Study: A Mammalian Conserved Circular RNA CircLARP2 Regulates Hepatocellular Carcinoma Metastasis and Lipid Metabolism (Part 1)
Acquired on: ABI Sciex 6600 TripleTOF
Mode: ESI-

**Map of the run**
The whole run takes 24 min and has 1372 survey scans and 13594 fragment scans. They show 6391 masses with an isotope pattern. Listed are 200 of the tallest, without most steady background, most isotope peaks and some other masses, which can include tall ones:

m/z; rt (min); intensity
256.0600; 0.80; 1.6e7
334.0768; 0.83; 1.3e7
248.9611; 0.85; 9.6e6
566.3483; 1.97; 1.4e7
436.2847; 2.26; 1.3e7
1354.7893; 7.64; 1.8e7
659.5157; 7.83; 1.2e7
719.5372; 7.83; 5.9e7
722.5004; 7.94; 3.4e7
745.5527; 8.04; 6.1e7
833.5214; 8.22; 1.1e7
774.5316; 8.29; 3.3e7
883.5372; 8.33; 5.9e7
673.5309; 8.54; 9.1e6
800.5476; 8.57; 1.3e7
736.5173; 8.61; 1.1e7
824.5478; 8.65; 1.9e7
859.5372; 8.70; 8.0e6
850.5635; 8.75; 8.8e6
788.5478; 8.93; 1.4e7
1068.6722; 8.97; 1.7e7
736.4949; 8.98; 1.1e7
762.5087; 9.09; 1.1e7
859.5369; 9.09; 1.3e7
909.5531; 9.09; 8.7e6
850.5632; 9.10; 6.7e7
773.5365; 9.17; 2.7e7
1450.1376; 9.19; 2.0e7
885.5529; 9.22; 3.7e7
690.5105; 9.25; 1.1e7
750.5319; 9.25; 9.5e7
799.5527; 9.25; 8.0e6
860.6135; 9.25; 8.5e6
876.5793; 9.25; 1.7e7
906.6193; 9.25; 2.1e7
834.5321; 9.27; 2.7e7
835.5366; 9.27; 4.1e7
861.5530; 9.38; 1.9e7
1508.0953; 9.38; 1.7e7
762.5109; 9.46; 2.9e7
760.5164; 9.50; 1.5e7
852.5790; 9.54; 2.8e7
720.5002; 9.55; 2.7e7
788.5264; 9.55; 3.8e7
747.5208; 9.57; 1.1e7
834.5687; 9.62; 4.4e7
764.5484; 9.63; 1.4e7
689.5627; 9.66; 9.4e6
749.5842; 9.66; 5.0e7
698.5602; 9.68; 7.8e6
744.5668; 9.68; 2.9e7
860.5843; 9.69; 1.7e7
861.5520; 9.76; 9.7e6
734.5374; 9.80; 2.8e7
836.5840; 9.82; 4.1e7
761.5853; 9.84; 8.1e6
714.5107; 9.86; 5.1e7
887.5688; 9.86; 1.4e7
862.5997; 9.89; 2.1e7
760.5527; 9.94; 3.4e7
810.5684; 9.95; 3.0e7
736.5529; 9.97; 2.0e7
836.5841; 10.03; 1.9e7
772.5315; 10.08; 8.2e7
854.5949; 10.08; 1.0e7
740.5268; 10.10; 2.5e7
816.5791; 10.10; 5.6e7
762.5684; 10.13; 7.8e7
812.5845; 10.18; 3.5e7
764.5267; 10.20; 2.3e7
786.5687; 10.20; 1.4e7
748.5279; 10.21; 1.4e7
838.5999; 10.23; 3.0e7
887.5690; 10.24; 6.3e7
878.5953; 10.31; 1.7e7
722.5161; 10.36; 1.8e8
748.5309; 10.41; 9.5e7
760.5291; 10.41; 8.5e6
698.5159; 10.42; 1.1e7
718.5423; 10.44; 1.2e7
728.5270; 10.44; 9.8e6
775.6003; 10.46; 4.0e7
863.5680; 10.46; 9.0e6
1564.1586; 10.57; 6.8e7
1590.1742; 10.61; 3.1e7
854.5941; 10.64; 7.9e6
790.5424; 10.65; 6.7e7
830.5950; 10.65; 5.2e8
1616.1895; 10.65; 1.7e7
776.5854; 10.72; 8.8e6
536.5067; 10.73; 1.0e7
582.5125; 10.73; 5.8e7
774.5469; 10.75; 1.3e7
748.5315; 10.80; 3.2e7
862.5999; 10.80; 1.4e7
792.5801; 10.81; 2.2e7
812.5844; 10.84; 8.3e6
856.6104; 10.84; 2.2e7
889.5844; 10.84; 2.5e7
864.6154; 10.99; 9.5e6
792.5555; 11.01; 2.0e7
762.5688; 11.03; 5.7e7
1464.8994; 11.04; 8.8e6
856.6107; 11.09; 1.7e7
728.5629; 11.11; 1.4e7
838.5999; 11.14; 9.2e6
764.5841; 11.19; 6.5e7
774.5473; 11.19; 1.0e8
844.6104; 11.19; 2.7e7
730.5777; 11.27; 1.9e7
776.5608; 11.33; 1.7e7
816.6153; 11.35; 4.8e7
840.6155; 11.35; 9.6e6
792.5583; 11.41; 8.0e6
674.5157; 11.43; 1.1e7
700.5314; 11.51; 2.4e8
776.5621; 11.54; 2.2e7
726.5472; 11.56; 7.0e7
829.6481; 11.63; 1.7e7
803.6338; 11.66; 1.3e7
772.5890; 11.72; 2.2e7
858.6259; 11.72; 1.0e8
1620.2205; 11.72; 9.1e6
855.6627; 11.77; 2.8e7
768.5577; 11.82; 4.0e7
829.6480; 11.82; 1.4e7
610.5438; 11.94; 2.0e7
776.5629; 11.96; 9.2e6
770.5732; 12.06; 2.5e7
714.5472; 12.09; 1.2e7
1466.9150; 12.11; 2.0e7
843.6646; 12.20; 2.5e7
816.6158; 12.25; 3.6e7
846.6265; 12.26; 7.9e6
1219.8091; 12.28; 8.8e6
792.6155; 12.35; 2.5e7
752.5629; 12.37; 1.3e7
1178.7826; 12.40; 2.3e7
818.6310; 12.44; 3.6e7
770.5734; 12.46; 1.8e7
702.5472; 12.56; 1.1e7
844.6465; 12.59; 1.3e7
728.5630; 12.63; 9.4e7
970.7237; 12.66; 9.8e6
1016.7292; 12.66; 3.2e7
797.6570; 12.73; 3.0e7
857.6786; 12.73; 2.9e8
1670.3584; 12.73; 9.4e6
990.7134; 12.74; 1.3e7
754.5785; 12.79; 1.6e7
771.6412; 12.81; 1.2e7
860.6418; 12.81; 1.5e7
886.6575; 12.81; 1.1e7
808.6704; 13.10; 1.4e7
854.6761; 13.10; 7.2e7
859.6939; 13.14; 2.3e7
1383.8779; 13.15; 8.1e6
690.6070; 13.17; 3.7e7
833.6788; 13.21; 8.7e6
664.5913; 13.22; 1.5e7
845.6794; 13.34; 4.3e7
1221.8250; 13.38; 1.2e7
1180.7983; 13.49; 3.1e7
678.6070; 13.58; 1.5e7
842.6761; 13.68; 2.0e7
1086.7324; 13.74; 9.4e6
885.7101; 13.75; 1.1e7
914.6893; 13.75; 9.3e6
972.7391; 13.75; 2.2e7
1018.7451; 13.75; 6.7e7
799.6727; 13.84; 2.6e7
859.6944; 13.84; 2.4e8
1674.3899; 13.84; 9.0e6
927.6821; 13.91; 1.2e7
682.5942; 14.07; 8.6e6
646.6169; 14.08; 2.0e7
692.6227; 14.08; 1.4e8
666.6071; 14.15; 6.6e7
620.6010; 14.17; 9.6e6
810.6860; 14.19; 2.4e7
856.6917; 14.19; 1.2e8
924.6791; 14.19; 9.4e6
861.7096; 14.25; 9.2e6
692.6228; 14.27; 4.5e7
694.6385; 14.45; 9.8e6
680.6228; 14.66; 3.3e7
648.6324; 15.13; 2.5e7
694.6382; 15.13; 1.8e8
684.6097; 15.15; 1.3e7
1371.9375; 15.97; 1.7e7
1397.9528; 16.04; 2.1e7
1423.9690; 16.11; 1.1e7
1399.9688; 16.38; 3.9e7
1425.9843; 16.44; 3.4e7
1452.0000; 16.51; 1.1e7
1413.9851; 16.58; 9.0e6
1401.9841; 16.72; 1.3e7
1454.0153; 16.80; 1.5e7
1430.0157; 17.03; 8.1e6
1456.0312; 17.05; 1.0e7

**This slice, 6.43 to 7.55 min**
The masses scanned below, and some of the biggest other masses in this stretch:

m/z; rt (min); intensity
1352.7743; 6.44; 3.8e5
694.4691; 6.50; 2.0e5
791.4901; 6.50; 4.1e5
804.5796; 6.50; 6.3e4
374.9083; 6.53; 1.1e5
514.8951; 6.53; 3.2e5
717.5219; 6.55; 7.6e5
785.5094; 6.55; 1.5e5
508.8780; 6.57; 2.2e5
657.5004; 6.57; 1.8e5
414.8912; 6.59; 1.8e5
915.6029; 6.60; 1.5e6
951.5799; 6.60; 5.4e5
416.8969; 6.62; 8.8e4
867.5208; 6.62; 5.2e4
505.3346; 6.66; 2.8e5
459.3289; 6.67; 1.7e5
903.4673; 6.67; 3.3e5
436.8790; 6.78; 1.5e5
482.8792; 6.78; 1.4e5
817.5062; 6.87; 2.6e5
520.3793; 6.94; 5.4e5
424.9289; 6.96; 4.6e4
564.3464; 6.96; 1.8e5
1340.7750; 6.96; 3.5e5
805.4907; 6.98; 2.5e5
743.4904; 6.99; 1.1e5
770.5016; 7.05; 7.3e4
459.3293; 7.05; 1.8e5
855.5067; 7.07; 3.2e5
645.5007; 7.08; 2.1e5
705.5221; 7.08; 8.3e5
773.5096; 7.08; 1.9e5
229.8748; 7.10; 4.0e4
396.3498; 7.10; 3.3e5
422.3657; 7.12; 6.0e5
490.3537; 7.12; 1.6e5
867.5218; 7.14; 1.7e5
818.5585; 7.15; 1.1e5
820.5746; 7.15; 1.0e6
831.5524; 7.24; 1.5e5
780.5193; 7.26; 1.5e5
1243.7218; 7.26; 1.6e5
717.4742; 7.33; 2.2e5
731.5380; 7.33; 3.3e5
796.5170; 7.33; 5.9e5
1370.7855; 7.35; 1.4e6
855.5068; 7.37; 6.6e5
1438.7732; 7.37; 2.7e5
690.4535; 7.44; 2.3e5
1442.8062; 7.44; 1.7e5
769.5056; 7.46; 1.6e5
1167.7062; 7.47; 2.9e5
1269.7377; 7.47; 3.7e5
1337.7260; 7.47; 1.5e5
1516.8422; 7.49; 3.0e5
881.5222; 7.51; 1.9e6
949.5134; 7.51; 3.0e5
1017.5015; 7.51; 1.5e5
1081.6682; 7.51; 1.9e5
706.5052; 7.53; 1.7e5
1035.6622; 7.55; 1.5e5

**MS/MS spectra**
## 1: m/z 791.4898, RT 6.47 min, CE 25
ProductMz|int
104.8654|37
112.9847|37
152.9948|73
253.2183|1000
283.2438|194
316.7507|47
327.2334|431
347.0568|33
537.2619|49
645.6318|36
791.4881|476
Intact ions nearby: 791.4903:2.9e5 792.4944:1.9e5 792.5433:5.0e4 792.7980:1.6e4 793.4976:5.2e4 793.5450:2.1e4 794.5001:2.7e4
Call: phosphatidylglycerol (or its isomer BMP); PG 16:1_22:6; C44H73O10P; [M-H]-. Double-bond positions are not determined.
Peak assignments: 791.4881 precursor | 327.2334 C22H31O2- | 283.2438 C21H31- | 253.2183 C16H29O2-

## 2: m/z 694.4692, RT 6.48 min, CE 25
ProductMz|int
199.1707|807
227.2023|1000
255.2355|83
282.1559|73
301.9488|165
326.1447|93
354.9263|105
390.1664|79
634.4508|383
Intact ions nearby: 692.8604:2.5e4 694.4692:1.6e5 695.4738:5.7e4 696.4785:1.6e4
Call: Level 3: PC 12:0_14:0 | C34H68NO8P | [M+HCOO]-.
Peak assignments: 282.1559 C11H24NO7- | 227.2023 C14H27O2- | 199.1707 C12H23O2-

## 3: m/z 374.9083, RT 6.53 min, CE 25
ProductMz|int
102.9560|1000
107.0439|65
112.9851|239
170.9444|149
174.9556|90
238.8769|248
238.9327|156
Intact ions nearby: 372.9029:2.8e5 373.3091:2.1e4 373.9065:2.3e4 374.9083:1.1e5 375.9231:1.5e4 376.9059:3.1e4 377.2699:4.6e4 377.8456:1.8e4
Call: Reads as salt cluster ion (C5H5O10ClNa5-). This scan alone may not settle the call. Estimated probability 0.95.

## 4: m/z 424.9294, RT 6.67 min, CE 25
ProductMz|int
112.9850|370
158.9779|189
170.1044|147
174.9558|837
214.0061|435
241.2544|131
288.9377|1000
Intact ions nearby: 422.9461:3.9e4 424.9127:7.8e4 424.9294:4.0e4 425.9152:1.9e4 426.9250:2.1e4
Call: Reads as inorganic or metal-containing ion. Estimated probability 0.80. The spectrum may be mixed.

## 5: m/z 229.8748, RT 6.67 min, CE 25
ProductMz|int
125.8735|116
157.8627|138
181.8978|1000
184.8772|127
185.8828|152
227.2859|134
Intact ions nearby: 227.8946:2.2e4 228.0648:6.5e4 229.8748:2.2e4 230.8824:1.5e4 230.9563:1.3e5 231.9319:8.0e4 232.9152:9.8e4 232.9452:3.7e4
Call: Reads as inorganic or metal-containing ion. Estimated probability 0.80.

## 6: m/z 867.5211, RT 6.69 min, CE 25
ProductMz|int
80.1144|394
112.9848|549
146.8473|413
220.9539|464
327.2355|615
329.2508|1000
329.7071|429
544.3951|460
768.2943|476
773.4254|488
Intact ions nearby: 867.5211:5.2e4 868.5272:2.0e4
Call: Tentative composition C50H76O10P-. Some main peaks are unassigned, so the spectrum may be mixed.

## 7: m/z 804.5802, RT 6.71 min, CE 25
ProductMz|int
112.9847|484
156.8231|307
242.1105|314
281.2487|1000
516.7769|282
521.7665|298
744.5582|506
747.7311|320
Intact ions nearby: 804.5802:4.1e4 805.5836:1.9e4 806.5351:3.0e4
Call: Tentative composition C43H83NO10P-. Estimated probability 0.59. Likely class: Glycerophospholipids.
Peak assignments: 744.5582 C41H79NO8P- loss of C2H4O2 | 281.2487 C18H33O2-

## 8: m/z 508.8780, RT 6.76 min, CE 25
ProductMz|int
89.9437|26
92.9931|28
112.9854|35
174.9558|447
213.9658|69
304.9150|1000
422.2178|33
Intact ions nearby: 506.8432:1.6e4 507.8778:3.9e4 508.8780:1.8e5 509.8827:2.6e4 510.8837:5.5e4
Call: Reads as inorganic or metal-containing ion. Estimated probability 0.80.

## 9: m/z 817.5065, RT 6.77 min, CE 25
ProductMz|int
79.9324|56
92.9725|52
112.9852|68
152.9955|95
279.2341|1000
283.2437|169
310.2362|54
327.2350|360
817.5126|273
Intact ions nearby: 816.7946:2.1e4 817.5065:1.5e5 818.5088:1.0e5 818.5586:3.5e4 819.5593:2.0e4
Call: Fragments are those of a phosphatidylglycerol (or its isomer BMP). Mass fits PG 18:2_22:6, C46H75O10P, as [M-H]-.
Peak assignments: 817.5126 precursor | 283.2437 C21H31- | 279.2341 C18H31O2- | 152.9955 C3H6O5P-

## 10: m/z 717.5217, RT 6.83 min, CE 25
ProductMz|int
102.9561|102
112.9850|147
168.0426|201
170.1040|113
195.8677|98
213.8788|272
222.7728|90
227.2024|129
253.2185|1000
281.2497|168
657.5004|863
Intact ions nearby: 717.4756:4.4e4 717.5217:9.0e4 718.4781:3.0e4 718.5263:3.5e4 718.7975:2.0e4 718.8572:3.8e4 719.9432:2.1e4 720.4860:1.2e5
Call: SM 32:2;O2, C37H73N2O6P, [M+HCOO]-; sphingomyelin by its class-specific fragments.
Peak assignments: 657.5004 C36H70N2O6P- loss of C2H4O2 | 281.2497 C18H33O2- | 253.2185 C16H29O2- | 227.2024 C14H27O2- | 168.0426 C4H11NO4P-

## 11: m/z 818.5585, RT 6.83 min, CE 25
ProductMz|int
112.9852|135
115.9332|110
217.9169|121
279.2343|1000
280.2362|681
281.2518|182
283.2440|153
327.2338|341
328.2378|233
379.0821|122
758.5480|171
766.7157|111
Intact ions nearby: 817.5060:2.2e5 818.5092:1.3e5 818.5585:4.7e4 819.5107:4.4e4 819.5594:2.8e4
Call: A weak lead: PS O-36:2, C42H80NO9P, [M+HCOO]-. This scan alone may not settle the call. Estimated probability 0.55. The spectrum may be mixed.
Peak assignments: 758.5480 C42H79O9P-• | 379.0821 C14H20O10P- | 327.2338 C22H31O2- | 283.2440 C21H31- | 279.2343 C18H31O2-

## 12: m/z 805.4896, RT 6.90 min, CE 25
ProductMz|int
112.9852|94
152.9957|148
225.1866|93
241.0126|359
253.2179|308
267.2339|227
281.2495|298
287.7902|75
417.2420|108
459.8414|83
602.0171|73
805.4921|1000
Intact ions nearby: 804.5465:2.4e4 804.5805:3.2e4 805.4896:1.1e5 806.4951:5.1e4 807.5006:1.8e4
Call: [M-H]- of PI 16:1_16:1, C41H75O13P (rule-based lipid annotation).
Peak assignments: 805.4921 precursor | 417.2420 C21H38O6P- | 281.2495 C18H33O2- | 267.2339 C17H31O2- | 253.2179 C16H29O2- | 241.0126 C6H10O8P- | 225.1866 C14H25O2- | 152.9957 C3H6O5P-

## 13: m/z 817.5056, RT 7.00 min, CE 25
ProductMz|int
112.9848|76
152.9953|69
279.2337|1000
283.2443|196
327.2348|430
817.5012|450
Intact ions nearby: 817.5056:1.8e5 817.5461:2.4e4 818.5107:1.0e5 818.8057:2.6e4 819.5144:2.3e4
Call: [M-H]- of PG 18:2_22:6, C46H75O10P (rule-based lipid annotation). Double-bond positions are not determined.
Peak assignments: 817.5012 precursor | 327.2348 C22H31O2- | 283.2443 C21H31- | 279.2337 C18H31O2- | 152.9953 C3H6O5P-

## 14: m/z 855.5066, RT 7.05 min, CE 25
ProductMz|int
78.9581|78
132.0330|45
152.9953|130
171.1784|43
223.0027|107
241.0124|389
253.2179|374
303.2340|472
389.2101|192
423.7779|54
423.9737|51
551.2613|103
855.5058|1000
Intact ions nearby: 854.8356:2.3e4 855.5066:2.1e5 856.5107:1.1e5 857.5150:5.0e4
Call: phosphatidylinositol; PI 16:1_20:4; C45H77O13P; [M-H]-. Double-bond positions are not determined.
Peak assignments: 855.5058 precursor | 389.2101 C19H34O6P- | 303.2340 C20H31O2- | 253.2179 C16H29O2- | 241.0124 C6H10O8P- | 223.0027 C6H8O7P-

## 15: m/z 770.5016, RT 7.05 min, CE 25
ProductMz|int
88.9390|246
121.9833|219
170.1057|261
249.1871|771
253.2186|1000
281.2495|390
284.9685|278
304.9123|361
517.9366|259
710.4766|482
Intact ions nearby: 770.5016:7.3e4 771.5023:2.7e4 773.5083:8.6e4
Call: The fragments point to phosphatidylcholine: PC 16:1_16:3, C40H72NO8P, [M+HCOO]-. Chain lengths come from the fragments; sn-positions and double-bond positions are open.
Peak assignments: 281.2495 C18H33O2- | 253.2186 C16H29O2- | 249.1871 C16H25O2-

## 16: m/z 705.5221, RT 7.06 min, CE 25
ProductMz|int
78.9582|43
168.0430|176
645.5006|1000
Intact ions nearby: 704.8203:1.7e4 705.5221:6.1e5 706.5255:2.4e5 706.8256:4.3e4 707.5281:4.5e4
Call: Fragments are those of a sphingomyelin. Mass fits SM 31:1;O2, C36H73N2O6P, as [M+HCOO]-. Sum composition; the individual chains are not resolved.
Peak assignments: 645.5006 C35H70N2O6P- loss of C2H4O2 | 168.0430 C4H11NO4P-

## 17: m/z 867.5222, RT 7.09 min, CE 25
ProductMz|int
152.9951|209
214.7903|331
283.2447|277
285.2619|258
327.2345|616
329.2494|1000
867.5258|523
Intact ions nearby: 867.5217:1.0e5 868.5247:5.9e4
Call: The fragments point to phosphatidylglycerol (or its isomer BMP): PG 22:5_22:6, C50H77O10P, [M-H]-.
Peak assignments: 867.5258 precursor | 329.2494 C22H33O2- | 327.2345 C22H31O2- | 283.2447 C21H31-

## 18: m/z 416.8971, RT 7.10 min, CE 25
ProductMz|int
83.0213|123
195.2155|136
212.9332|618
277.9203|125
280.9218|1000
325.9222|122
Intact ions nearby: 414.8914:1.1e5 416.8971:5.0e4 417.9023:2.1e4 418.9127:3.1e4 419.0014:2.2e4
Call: Reads as inorganic or metal-containing ion. Estimated probability 0.65.

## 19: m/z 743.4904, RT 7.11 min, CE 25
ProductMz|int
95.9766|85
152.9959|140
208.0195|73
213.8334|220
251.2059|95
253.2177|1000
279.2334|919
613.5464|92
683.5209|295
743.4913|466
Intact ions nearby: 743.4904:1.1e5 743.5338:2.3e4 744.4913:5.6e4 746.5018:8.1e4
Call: Level 3: PG 16:1_18:2 | C40H73O10P | [M-H]-. Double-bond positions are not determined.
Peak assignments: 743.4913 precursor | 279.2334 C18H31O2- | 253.2177 C16H29O2- | 152.9959 C3H6O5P-

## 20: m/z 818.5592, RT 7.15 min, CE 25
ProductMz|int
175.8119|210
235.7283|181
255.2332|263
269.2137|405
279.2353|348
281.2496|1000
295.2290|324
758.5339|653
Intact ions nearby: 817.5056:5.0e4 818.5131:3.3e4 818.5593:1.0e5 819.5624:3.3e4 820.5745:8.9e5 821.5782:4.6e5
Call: [M+HCOO]- of PC 34:2;O, C42H80NO9P. Estimated probability 0.96.
Peak assignments: 295.2290 C18H31O3- | 281.2496 C18H33O2- | 269.2137 C16H29O3- | 255.2332 C16H31O2-

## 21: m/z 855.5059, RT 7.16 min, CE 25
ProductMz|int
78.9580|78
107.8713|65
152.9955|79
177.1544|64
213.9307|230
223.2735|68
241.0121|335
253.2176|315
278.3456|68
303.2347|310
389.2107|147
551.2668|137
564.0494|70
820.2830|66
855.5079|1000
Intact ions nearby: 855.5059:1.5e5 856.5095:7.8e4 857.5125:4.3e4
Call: phosphatidylinositol; PI 16:1_20:4; C45H77O13P; [M-H]-.
Peak assignments: 855.5079 precursor | 389.2107 C19H34O6P- | 303.2347 C20H31O2- | 253.2176 C16H29O2- | 241.0121 C6H10O8P- | 152.9955 C3H6O5P-

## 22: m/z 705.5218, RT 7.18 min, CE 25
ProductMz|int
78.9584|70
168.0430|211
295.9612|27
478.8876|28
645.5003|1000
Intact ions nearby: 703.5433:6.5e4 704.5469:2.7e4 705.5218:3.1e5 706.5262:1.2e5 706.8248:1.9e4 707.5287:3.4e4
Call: Level 3: SM 31:1;O2 | C36H73N2O6P | [M+HCOO]-.
Peak assignments: 645.5003 C35H70N2O6P- loss of C2H4O2 | 168.0430 C4H11NO4P- | 78.9584 O3P-

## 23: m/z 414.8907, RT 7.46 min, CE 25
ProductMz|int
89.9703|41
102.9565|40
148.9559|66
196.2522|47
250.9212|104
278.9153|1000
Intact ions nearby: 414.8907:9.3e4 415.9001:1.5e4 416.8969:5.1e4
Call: Reads as inorganic or metal-containing ion. Estimated probability 0.80.

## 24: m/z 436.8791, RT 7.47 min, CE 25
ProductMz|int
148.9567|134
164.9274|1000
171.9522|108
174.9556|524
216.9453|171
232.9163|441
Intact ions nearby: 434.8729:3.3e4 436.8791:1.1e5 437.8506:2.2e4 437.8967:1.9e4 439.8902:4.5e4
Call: Reads as inorganic or metal-containing ion. Estimated probability 0.80.

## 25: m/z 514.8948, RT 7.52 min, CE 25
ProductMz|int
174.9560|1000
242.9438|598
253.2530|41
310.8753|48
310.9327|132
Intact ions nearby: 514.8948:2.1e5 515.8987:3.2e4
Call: Reads as inorganic or metal-containing ion. Estimated probability 0.80.

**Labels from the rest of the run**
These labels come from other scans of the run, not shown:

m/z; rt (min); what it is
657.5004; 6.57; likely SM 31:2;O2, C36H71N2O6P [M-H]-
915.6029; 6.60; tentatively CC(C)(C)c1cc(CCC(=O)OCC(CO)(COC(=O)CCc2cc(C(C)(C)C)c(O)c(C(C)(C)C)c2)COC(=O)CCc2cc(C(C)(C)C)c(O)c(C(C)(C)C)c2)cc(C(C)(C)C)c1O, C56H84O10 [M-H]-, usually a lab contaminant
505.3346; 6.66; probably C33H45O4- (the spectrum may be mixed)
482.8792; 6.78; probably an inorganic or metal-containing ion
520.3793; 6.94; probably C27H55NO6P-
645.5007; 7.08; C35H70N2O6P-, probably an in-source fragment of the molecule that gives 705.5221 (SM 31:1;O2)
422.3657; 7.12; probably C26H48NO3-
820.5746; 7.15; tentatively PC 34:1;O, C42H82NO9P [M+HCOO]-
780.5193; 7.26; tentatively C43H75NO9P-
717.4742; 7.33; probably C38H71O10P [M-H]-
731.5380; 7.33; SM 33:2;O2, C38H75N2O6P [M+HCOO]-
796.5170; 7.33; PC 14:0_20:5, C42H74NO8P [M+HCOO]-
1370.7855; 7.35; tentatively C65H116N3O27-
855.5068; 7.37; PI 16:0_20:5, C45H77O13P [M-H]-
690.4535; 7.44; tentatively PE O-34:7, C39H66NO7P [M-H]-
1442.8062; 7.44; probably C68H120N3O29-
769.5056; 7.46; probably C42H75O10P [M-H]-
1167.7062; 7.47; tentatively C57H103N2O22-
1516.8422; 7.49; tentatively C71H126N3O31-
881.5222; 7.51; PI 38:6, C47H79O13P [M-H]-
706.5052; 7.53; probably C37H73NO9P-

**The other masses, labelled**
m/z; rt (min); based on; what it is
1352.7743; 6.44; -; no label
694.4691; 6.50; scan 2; PC 12:0_14:0, C34H68NO8P [M+HCOO]-
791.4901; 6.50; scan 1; PG 16:1_22:6 or its isomer BMP, C44H73O10P [M-H]-
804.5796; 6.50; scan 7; tentatively C43H83NO10P-
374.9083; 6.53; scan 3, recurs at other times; probably a salt cluster ion (perhaps background, or a peak's tail)
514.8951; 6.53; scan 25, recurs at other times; probably an inorganic or metal-containing ion (perhaps background, or a peak's tail)
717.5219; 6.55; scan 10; SM 32:2;O2, C37H73N2O6P [M+HCOO]-
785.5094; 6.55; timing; probably [M+HCOO+HCOONa]- of the molecule that gives 717.5219 (SM 32:2;O2)
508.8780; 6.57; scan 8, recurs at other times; probably an inorganic or metal-containing ion (perhaps background, or a peak's tail)
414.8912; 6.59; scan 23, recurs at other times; probably an inorganic or metal-containing ion (perhaps background, or a peak's tail)
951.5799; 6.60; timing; probably [M+Cl]- of the molecule that gives 915.6029 (C56H84O10), usually a lab contaminant
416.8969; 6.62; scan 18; probably an inorganic or metal-containing ion
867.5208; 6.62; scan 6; tentatively C50H76O10P- (the spectrum may be mixed)
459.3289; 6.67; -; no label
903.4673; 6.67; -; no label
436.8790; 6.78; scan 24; probably an inorganic or metal-containing ion
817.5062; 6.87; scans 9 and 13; PG 18:2_22:6 or its isomer BMP, C46H75O10P [M-H]-
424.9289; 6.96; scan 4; probably an inorganic or metal-containing ion
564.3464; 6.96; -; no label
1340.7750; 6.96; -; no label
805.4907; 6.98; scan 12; PI 16:1_16:1, C41H75O13P [M-H]-
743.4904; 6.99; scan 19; PG 16:1_18:2 or its isomer BMP, C40H73O10P [M-H]-
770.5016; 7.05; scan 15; PC 16:1_16:3, C40H72NO8P [M+HCOO]-
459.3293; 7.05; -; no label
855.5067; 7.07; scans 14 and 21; PI 16:1_20:4, C45H77O13P [M-H]-
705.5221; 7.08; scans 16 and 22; SM 31:1;O2, C36H73N2O6P [M+HCOO]-
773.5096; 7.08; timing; probably [M+HCOO+HCOONa]- of the molecule that gives 705.5221 (SM 31:1;O2)
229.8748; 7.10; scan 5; probably an inorganic or metal-containing ion
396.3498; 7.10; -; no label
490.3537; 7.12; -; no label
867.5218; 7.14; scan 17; PG 22:5_22:6 or its isomer BMP, C50H77O10P [M-H]-
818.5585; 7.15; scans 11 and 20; PC 34:2;O, C42H80NO9P [M+HCOO]-
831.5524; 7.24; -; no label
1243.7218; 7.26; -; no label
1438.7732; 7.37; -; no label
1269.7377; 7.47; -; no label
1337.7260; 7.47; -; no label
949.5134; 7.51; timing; probably [M-H+HCOONa]- of the molecule that gives 881.5222 (PI 38:6)
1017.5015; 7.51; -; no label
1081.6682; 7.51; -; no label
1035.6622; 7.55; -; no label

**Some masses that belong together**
- At 6.55 min, 2 masses probably come from one molecule, SM 32:2;O2 (C37H73N2O6P): 717.5219 [M+HCOO]- and 785.5094 [M+HCOO+HCOONa]-.
- At 6.60 min, 2 masses probably come from one molecule, tentatively CC(C)(C)c1cc(CCC(=O)OCC(CO)(COC(=O)CCc2cc(C(C)(C)C)c(O)c(C(C)(C)C)c2)COC(=O)CCc2cc(C(C)(C)C)c(O)c(C(C)(C)C)c2)cc(C(C)(C)C)c1O (C56H84O10), usually a lab contaminant: 915.6029 [M-H]- and 951.5799 [M+Cl]-.
- At 7.08 min, 3 masses probably come from one molecule, SM 31:1;O2 (C36H73N2O6P): 705.5221 [M+HCOO]-, 773.5096 [M+HCOO+HCOONa]- and 645.5007 fragment.
- At 7.51 min, 2 masses probably come from one molecule, PI 38:6 (C47H79O13P): 881.5222 [M-H]- and 949.5134 [M-H+HCOONa]-.